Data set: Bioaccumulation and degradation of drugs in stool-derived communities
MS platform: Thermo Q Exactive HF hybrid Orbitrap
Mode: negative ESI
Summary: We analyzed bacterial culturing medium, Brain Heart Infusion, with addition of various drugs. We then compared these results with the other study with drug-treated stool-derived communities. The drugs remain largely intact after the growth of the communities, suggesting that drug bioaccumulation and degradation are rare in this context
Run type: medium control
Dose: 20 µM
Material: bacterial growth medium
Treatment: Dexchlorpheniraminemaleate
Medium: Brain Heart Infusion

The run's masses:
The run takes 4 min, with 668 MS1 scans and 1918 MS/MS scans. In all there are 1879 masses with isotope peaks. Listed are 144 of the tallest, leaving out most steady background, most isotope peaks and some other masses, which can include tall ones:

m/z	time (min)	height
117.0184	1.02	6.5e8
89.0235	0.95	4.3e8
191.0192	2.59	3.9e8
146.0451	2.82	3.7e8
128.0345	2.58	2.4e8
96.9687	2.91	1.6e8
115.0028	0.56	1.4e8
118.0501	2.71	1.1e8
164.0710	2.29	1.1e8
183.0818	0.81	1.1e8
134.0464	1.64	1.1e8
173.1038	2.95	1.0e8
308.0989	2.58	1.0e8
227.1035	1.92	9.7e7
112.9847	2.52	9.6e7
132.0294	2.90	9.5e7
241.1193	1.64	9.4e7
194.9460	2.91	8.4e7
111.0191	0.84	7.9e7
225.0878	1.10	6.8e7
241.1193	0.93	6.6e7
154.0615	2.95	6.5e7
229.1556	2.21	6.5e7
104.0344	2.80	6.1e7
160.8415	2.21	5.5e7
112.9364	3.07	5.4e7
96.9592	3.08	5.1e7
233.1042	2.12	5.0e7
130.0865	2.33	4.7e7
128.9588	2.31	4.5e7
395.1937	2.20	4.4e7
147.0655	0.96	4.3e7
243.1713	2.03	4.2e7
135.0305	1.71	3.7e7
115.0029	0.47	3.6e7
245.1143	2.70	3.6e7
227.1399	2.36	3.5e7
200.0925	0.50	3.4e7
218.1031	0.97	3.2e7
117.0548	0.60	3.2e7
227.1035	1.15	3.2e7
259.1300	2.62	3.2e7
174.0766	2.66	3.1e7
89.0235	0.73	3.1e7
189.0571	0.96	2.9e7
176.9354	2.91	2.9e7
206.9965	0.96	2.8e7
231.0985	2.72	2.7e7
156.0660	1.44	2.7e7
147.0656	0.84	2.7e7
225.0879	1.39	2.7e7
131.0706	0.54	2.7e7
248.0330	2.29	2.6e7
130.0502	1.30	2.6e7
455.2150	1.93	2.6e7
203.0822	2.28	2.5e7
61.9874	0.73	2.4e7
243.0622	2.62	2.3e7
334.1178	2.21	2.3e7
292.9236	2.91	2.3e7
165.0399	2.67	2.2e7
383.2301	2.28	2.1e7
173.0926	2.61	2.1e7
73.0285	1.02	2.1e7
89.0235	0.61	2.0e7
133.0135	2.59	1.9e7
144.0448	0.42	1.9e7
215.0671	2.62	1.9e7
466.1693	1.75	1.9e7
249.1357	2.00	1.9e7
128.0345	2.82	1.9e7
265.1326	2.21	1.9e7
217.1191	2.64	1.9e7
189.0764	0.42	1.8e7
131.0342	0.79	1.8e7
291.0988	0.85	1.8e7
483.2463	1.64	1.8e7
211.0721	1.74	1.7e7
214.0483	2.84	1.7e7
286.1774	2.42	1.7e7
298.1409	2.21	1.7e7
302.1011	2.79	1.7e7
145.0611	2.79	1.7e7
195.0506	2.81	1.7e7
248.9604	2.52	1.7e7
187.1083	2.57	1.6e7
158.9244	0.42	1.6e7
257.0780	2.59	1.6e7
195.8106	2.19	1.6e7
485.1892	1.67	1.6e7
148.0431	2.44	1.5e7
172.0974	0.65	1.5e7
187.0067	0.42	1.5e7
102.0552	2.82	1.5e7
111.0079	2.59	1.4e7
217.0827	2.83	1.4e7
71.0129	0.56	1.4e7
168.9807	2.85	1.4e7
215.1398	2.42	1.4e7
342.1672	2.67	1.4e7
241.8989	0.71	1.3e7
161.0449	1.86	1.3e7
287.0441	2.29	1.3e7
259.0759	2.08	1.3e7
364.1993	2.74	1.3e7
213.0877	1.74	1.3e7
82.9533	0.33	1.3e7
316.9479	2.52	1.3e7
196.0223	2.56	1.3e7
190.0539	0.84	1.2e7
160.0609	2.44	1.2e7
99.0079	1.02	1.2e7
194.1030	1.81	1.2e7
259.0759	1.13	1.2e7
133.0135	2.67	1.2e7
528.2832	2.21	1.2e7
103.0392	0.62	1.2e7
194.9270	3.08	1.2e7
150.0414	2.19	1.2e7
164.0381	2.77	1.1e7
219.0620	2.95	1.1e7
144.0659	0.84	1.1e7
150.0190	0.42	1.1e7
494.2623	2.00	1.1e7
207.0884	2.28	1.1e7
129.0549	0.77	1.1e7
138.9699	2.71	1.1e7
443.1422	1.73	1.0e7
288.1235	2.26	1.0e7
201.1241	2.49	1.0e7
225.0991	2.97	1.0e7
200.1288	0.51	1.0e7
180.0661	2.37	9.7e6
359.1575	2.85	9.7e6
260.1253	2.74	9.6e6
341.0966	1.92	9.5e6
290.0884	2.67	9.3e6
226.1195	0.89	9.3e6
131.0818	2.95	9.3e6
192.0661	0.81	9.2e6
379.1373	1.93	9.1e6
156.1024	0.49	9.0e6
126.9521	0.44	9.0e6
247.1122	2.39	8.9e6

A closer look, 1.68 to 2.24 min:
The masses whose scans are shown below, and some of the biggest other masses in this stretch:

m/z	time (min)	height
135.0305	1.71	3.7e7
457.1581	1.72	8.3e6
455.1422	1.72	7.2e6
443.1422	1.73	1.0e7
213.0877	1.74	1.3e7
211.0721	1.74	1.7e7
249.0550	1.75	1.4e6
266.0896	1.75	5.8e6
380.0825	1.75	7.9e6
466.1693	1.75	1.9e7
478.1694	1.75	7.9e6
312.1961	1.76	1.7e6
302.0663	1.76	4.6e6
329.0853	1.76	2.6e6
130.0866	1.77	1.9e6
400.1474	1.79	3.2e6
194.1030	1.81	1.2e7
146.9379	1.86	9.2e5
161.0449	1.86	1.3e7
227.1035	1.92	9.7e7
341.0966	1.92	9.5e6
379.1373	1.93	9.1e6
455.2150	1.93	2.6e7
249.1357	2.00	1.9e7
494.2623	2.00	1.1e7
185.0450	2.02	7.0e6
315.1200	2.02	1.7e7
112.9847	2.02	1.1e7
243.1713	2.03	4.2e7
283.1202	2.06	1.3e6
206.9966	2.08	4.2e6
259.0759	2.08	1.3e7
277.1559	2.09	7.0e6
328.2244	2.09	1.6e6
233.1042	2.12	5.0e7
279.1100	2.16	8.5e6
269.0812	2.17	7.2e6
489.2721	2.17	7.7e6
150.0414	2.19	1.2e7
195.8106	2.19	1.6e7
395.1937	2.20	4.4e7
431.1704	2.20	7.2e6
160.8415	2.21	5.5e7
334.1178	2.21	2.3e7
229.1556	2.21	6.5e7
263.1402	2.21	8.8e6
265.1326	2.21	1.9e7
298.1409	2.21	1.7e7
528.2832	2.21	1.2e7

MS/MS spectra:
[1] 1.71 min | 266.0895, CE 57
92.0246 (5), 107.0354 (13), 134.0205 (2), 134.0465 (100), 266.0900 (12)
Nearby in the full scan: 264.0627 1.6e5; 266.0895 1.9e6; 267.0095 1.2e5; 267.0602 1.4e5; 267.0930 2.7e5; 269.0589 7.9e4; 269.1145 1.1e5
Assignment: Likely Adenosine, Nc1ncnc2c1ncn2C1OC(CO)C(O)C1O (C10H13N5O4, [M-H]-). Estimated probability 0.78.
Structure candidates for C10H13N5O4 [M-H]-, most likely first:
  Adenosine, Nc1ncnc2c1ncn2C1OC(CO)C(O)C1O (78%)
  other (22%)
Peak assignments:
  m/z 266.0900 C10H12N5O4- (precursor)
  m/z 134.0465 C5H4N5- deprotonated adenine
  m/z 92.0246 C4H2N3- (C6H10N2O4 lost)

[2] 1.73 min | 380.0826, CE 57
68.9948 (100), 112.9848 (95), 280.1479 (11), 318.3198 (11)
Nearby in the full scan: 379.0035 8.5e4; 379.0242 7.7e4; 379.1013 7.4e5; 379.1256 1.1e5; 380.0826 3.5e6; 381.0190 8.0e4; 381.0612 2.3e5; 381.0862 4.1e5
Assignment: Elutes with scan 1, and together they fit one molecule, C10H13N5O4, as [M-H]- there and [M+CF3COO]- here. Likely Adenosine, Nc1ncnc2c1ncn2C1OC(CO)C(O)C1O (C10H13N5O4, [M+CF3COO]-). This ion alone may not settle the call. Estimated probability 0.73.
Peak assignments:
  m/z 112.9848 C2F3O2-
  m/z 68.9948 CF3-

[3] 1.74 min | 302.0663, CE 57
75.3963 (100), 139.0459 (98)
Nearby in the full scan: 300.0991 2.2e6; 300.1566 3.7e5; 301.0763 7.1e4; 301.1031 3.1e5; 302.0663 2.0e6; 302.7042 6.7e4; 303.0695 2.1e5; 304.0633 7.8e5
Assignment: Appears at about the same time as scan 1, and together they fit one molecule, C10H13N5O4, as [M-H]- there and [M+Cl]- here. The ion is then C10H13ClN5O4-.

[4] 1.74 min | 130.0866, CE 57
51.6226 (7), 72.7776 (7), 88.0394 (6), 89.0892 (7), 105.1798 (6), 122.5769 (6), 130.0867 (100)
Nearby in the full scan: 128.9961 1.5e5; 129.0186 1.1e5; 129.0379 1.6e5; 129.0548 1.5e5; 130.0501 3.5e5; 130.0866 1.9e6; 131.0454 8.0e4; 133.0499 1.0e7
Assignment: The ion is C6H12NO2-. This scan alone may not settle the call.

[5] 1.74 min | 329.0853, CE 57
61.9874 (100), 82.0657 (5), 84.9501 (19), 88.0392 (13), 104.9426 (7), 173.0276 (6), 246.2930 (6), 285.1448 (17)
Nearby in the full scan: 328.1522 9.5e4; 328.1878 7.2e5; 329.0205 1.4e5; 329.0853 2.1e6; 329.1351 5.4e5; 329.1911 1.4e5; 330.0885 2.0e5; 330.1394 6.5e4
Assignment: Comes out with scan 1, and together they fit one molecule, C10H13N5O4, as [M-H]- there and [M+NO3]- here. From this scan alone: Candidate ion formulas, none certain: C8H18N4O8P- 0.20.

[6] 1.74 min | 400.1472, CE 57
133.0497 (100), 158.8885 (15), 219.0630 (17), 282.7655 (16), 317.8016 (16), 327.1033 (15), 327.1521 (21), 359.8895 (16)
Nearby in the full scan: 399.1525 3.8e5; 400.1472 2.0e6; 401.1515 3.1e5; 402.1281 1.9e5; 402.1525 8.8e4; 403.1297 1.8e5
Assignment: Unknown.

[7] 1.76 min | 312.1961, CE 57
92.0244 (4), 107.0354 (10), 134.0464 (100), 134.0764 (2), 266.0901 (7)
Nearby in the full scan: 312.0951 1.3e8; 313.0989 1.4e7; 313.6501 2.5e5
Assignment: Candidate ion formulas, none certain: C12H30N3O4S- 0.28. The spectrum may be mixed.

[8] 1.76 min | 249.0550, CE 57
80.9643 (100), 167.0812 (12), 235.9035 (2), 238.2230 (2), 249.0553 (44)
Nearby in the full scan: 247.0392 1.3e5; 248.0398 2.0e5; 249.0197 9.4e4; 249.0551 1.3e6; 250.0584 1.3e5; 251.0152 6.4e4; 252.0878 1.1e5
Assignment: Best ion formula, uncertain: C8H13N2O5S-. Estimated probability 0.83.
Peak assignments:
  m/z 249.0553 C8H13N2O5S- (precursor)
  m/z 167.0812 C8H11N2O2- (H2O3S lost)
  m/z 80.9643 HO3S- (C8H12N2O2 lost)

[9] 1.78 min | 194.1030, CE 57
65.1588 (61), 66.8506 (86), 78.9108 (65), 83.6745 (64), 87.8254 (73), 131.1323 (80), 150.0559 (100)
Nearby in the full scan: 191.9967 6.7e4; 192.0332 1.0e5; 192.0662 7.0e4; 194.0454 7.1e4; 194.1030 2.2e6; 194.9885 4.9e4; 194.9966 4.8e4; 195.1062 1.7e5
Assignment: Best ion formula, uncertain: C7H16NO5-. Much of the strong signal is not assigned to this ion.

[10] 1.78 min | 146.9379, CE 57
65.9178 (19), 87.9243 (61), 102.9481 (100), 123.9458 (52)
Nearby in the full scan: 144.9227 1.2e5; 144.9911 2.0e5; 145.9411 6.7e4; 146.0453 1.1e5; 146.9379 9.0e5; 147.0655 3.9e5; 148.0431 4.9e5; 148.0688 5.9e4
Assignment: Reads as iron adduct ion (FeC2H3O4-). Estimated probability 0.96.

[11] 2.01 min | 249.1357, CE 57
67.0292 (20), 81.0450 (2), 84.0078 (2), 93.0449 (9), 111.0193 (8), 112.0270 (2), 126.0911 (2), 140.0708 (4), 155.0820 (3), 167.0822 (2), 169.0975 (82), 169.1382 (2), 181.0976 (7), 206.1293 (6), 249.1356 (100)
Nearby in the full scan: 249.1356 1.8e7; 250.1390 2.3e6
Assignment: The ion is C12H17N4O2-. Estimated probability 1.00. Likely class: Carboxylic acids and derivatives.
Peak assignments:
  m/z 249.1356 C12H17N4O2- (precursor)
  m/z 206.1293 C11H16N3O- (HNCO lost)
  m/z 181.0976 C9H13N2O2- (C3H4N2 lost)
  m/z 169.0975 C8H13N2O2- (C4H4N2 lost)
  m/z 140.0708 C7H10NO2- (C5H7N3 lost)
  m/z 111.0193 C4H3N2O2- (C8H14N2 lost)
  m/z 93.0449 C5H5N2- (C7H12N2O2 lost)
  m/z 67.0292 C3H3N2- (C9H14N2O2 lost)

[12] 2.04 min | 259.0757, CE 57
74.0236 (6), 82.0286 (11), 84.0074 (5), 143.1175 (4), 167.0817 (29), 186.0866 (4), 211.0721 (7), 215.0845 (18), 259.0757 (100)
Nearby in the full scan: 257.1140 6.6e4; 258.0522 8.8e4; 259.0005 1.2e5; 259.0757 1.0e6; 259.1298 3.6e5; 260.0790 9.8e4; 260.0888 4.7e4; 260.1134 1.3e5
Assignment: The ion is C10H15N2O4S-. Estimated probability 1.00. Likely class: Carboxylic acids and derivatives.
Peak assignments:
  m/z 259.0757 C10H15N2O4S- (precursor)
  m/z 215.0845 C9H15N2O2S- (CO2 lost)
  m/z 211.0721 C9H11N2O4- (CH4S lost)
  m/z 167.0817 C8H11N2O2- (C2H4O2S lost)
  m/z 143.1175 C7H15N2O- (C3O3S lost)
  m/z 84.0074 C3H2NO2- (C7H13NO2S lost)
  m/z 82.0286 C4H4NO- (C6H11NO3S lost)
  m/z 74.0236 C2H4NO2- (C8H11NO2S lost)

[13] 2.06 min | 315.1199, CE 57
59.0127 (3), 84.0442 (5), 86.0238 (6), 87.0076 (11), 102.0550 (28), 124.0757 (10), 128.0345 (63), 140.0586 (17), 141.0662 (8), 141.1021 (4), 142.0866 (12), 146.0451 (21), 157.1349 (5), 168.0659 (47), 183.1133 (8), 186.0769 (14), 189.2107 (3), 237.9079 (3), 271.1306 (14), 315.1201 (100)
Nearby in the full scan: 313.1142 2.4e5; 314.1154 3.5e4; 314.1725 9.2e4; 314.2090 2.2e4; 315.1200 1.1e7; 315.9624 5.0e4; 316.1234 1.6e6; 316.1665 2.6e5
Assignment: The ion is C13H19N2O7-. Estimated probability 1.00. Likely class: Carboxylic acids and derivatives.
Peak assignments:
  m/z 315.1201 C13H19N2O7- (precursor)
  m/z 186.0769 C8H12NO4- (C5H7NO3 lost)
  m/z 183.1133 C9H15N2O2- (C4H4O5 lost)
  m/z 168.0659 C8H10NO3- (C5H9NO4 lost)
  m/z 146.0451 C5H8NO4- (C8H11NO3 lost)
  m/z 142.0866 C7H12NO2- (C6H7NO5 lost)
  m/z 141.1021 C7H13N2O- (C6H6O6 lost)
  m/z 141.0662 C6H9N2O2- (C7H10O5 lost)
  m/z 128.0345 C5H6NO3- (C8H13NO4 lost)
  m/z 124.0757 C7H10NO- (C6H9NO6 lost)
  m/z 102.0550 C4H8NO2-
  m/z 87.0076 C3H3O3-
  m/z 86.0238 C3H4NO2-
  m/z 84.0442 C4H6NO-
  m/z 59.0127 C2H3O2-

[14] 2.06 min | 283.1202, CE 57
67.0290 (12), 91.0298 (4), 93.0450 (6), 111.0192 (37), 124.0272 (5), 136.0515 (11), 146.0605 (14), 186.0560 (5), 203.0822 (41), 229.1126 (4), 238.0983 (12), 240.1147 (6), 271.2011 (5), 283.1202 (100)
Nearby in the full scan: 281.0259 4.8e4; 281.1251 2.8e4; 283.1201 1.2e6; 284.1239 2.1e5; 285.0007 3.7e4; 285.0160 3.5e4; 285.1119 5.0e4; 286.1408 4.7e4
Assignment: The ion is C15H15N4O2-. Estimated probability 0.91. Likely class: Carboxylic acids and derivatives.
Peak assignments:
  m/z 283.1202 C15H15N4O2- (precursor)
  m/z 240.1147 C14H14N3O- (HNCO lost)
  m/z 238.0983 C14H12N3O- (CH3NO lost)
  m/z 203.0822 C11H11N2O2- (C4H4N2 lost)
  m/z 186.0560 C11H8NO2- (C4H7N3 lost)
  m/z 146.0605 C9H8NO- (C6H7N3O lost)
  m/z 136.0515 C6H6N3O- (C9H9NO lost)
  m/z 111.0192 C4H3N2O2- (C11H12N2 lost)
  m/z 93.0450 C5H5N2- (C10H10N2O2 lost)
  m/z 91.0298 C5H3N2- (C10H12N2O2 lost)
  m/z 67.0290 C3H3N2-

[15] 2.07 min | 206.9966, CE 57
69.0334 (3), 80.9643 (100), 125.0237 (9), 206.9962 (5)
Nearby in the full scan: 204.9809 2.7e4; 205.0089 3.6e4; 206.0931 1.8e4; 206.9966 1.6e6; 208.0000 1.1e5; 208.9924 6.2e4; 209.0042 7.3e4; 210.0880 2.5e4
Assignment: The ion is C6H7O6S-. Estimated probability 1.00.
Peak assignments:
  m/z 206.9962 C6H7O6S- (precursor)
  m/z 125.0237 C6H5O3- (H2O3S lost)
  m/z 80.9643 HO3S- (C6H6O3 lost)

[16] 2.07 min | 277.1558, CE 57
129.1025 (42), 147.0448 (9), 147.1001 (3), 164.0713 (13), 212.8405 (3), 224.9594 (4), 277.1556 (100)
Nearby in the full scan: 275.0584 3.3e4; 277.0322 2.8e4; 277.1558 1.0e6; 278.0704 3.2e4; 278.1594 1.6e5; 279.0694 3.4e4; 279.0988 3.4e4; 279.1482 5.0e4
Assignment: The ion is C15H21N2O3-. Estimated probability 1.00. Likely class: Carboxylic acids and derivatives.
Peak assignments:
  m/z 277.1556 C15H21N2O3- (precursor)
  m/z 164.0713 C9H10NO2- (C6H11NO lost)
  m/z 147.1001 C7H15O3- (C8H6N2 lost)
  m/z 147.0448 C9H7O2- (C6H14N2O lost)
  m/z 129.1025 C6H13N2O- (C9H8O2 lost)

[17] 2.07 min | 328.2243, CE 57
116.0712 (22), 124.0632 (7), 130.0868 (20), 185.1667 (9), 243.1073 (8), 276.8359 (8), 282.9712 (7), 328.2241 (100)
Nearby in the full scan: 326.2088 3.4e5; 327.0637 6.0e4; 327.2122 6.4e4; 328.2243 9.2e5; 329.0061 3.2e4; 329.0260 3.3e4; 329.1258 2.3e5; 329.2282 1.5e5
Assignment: Ion C16H30N3O4-, likely [M-H]- of C16H31N3O4; structure open. Estimated probability 0.93.
Peak assignments:
  m/z 328.2241 C16H30N3O4- (precursor)
  m/z 130.0868 C6H12NO2- (C10H18N2O2 lost)
  m/z 116.0712 C5H10NO2-

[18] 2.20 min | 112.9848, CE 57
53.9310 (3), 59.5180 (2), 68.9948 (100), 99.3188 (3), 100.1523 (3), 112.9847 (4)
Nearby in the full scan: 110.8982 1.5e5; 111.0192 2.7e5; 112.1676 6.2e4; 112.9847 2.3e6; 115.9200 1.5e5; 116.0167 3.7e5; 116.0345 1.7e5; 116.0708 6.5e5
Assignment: Likely Trifluoroacetic acid, O=C(O)C(F)(F)F (C2HF3O2, [M-H]-). Estimated probability 0.78. Likely class: Carboxylic acids and derivatives. This scan alone may not settle the call.
Structure candidates for C2HF3O2 [M-H]-, most likely first:
  Trifluoroacetic acid, O=C(O)C(F)(F)F (78%)
  other (22%)
Peak assignments:
  m/z 112.9847 C2F3O2- (precursor)
  m/z 68.9948 CF3- (CO2 lost)

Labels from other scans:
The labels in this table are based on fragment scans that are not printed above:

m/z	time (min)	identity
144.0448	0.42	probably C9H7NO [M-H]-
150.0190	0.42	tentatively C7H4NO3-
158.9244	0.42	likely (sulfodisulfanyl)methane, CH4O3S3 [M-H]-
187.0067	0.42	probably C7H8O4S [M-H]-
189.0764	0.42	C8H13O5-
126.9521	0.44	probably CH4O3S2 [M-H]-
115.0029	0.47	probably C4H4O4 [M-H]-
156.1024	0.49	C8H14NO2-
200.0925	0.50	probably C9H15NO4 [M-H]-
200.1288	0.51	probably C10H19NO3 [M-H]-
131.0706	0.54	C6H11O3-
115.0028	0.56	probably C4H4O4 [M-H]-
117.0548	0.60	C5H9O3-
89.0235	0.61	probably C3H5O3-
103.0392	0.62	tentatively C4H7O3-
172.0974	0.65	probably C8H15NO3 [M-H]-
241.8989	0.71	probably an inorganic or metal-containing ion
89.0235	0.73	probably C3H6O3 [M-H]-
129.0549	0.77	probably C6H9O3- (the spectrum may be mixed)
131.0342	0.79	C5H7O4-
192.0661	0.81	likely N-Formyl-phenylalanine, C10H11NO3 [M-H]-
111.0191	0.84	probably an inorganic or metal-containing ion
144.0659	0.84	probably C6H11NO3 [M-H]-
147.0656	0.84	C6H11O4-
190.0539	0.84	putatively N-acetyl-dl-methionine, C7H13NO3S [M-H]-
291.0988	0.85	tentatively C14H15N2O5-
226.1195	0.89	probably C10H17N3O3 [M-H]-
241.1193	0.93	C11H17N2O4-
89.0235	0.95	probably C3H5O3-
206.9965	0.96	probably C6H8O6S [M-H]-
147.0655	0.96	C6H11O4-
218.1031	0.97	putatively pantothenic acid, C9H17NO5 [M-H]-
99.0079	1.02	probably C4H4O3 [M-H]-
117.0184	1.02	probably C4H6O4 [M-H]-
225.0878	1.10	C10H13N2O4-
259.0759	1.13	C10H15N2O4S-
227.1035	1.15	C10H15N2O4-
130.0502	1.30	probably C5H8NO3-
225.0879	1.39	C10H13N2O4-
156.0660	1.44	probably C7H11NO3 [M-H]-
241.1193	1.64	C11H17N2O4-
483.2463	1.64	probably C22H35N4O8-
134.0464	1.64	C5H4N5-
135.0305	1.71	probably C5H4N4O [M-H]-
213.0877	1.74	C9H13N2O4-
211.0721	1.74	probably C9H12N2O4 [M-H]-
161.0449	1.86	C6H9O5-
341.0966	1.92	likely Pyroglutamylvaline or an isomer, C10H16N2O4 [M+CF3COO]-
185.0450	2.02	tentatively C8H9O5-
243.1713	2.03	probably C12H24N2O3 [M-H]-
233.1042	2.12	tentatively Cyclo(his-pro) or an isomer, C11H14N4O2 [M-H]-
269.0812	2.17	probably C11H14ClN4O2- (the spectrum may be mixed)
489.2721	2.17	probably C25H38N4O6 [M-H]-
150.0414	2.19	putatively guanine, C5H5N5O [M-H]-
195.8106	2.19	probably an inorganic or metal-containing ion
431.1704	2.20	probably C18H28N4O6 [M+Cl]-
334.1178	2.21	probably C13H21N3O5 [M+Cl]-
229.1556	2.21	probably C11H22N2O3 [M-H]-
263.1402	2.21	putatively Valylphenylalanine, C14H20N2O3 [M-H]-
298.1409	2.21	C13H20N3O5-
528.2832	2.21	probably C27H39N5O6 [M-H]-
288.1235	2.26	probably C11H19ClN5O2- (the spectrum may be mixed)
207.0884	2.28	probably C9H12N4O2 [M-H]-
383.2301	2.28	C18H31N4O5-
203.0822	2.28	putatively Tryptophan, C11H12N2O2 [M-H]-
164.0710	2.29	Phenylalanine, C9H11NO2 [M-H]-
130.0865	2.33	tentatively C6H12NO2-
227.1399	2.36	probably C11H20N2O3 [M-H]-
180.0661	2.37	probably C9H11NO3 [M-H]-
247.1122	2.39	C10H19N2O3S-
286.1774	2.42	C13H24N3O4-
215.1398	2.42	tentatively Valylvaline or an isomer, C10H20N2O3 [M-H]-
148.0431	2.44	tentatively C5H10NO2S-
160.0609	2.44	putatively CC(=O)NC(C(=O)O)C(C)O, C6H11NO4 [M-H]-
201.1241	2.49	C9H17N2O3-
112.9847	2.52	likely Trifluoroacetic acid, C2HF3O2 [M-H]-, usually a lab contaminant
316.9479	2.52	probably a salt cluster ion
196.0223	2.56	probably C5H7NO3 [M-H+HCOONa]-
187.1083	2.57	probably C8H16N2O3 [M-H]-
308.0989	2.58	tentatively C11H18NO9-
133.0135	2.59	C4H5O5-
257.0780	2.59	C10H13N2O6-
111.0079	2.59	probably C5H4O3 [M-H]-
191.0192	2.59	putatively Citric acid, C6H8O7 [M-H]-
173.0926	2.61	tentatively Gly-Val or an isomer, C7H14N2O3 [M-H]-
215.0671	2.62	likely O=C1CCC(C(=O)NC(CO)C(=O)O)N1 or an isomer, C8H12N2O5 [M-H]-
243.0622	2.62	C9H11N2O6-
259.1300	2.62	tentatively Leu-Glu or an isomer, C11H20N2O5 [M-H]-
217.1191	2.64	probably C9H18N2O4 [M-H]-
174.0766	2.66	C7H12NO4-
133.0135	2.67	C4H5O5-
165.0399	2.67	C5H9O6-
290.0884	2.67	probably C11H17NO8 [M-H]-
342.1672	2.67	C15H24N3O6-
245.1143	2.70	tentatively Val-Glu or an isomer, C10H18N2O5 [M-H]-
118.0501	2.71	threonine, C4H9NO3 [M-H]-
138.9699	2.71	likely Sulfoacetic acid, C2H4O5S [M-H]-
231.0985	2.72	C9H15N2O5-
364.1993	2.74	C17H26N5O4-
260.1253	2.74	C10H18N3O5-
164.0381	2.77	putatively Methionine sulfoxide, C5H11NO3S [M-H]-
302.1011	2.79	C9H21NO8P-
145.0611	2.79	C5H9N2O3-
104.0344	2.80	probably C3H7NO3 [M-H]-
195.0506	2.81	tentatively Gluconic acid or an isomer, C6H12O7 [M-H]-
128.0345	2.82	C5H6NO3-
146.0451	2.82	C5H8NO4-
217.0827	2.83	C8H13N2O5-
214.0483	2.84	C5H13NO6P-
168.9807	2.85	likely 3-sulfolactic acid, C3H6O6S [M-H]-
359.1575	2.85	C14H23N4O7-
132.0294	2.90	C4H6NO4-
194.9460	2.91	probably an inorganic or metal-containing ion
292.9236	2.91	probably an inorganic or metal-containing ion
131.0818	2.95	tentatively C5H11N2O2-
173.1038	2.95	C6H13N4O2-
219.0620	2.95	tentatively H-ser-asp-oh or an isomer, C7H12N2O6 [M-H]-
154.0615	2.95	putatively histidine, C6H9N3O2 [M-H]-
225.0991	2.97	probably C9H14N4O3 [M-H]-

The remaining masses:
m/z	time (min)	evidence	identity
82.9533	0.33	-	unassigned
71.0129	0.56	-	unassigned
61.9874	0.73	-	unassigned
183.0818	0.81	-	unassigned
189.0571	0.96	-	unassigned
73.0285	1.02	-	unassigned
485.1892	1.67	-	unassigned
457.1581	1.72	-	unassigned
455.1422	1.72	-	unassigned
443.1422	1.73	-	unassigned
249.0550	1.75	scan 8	tentatively C8H13N2O5S-
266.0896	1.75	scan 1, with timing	probably [M-H]- of the molecule that gives 380.0825 (likely Adenosine)
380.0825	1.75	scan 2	likely Adenosine, C10H13N5O4 [M+CF3COO]-
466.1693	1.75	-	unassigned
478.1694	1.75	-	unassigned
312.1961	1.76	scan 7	unassigned
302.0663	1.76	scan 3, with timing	probably [M+Cl]- of the molecule that gives 380.0825 (likely Adenosine)
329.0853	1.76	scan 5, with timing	probably [M+NO3]- of the molecule that gives 380.0825 (likely Adenosine)
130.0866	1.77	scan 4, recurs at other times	probably C6H12NO2- (perhaps background, or a peak's tail)
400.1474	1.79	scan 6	unassigned
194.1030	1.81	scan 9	tentatively C7H16NO5- (the spectrum may be mixed)
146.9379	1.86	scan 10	probably an iron adduct ion
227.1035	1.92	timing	probably [M-H]- of the molecule that gives 341.0966 (likely Pyroglutamylvaline or an isomer)
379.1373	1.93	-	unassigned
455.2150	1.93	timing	probably [2M-H]- of the molecule that gives 341.0966 (likely Pyroglutamylvaline or an isomer)
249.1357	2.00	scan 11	C12H17N4O2-
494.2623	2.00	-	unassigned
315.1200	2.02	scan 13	C13H19N2O7-
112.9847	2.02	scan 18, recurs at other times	likely Trifluoroacetic acid, C2HF3O2 [M-H]-, usually a lab contaminant (perhaps background, or a peak's tail)
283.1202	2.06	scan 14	C15H15N4O2-
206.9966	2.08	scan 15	C6H7O6S-
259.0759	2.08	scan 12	C10H15N2O4S-
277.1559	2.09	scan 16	C15H21N2O3-
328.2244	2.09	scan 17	probably C16H31N3O4 [M-H]-
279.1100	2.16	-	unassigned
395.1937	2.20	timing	probably [M-H]- of the molecule that gives 431.1704 (C18H28N4O6)
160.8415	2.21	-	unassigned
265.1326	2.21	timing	probably [M+Cl]- of the molecule that gives 229.1556 (C11H22N2O3)
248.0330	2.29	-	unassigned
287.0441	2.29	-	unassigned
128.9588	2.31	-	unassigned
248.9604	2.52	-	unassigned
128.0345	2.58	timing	probably [M-H]- of the molecule that gives 196.0223 (C5H7NO3)
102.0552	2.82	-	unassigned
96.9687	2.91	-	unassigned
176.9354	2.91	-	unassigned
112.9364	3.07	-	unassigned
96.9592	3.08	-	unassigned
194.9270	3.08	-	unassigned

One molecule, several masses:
- At 1.75 min, 4 masses probably come from one molecule, likely Adenosine (C10H13N5O4): 380.0825 [M+CF3COO]-, 266.0896 [M-H]-, 302.0663 [M+Cl]- and 329.0853 [M+NO3]-.
- At 1.92 min, 3 masses probably come from one molecule, likely Pyroglutamylvaline or an isomer (C10H16N2O4): 341.0966 [M+CF3COO]-, 227.1035 [M-H]- and 455.2150 [2M-H]-.
- At 2.20 min, 2 masses probably come from one molecule, C18H28N4O6: 431.1704 [M+Cl]- and 395.1937 [M-H]-.
- At 2.21 min, 2 masses probably come from one molecule, C11H22N2O3: 229.1556 [M-H]- and 265.1326 [M+Cl]-.
- At 2.56 min, 2 masses probably come from one molecule, C5H7NO3: 196.0223 [M-H+HCOONa]- and 128.0345 [M-H]-.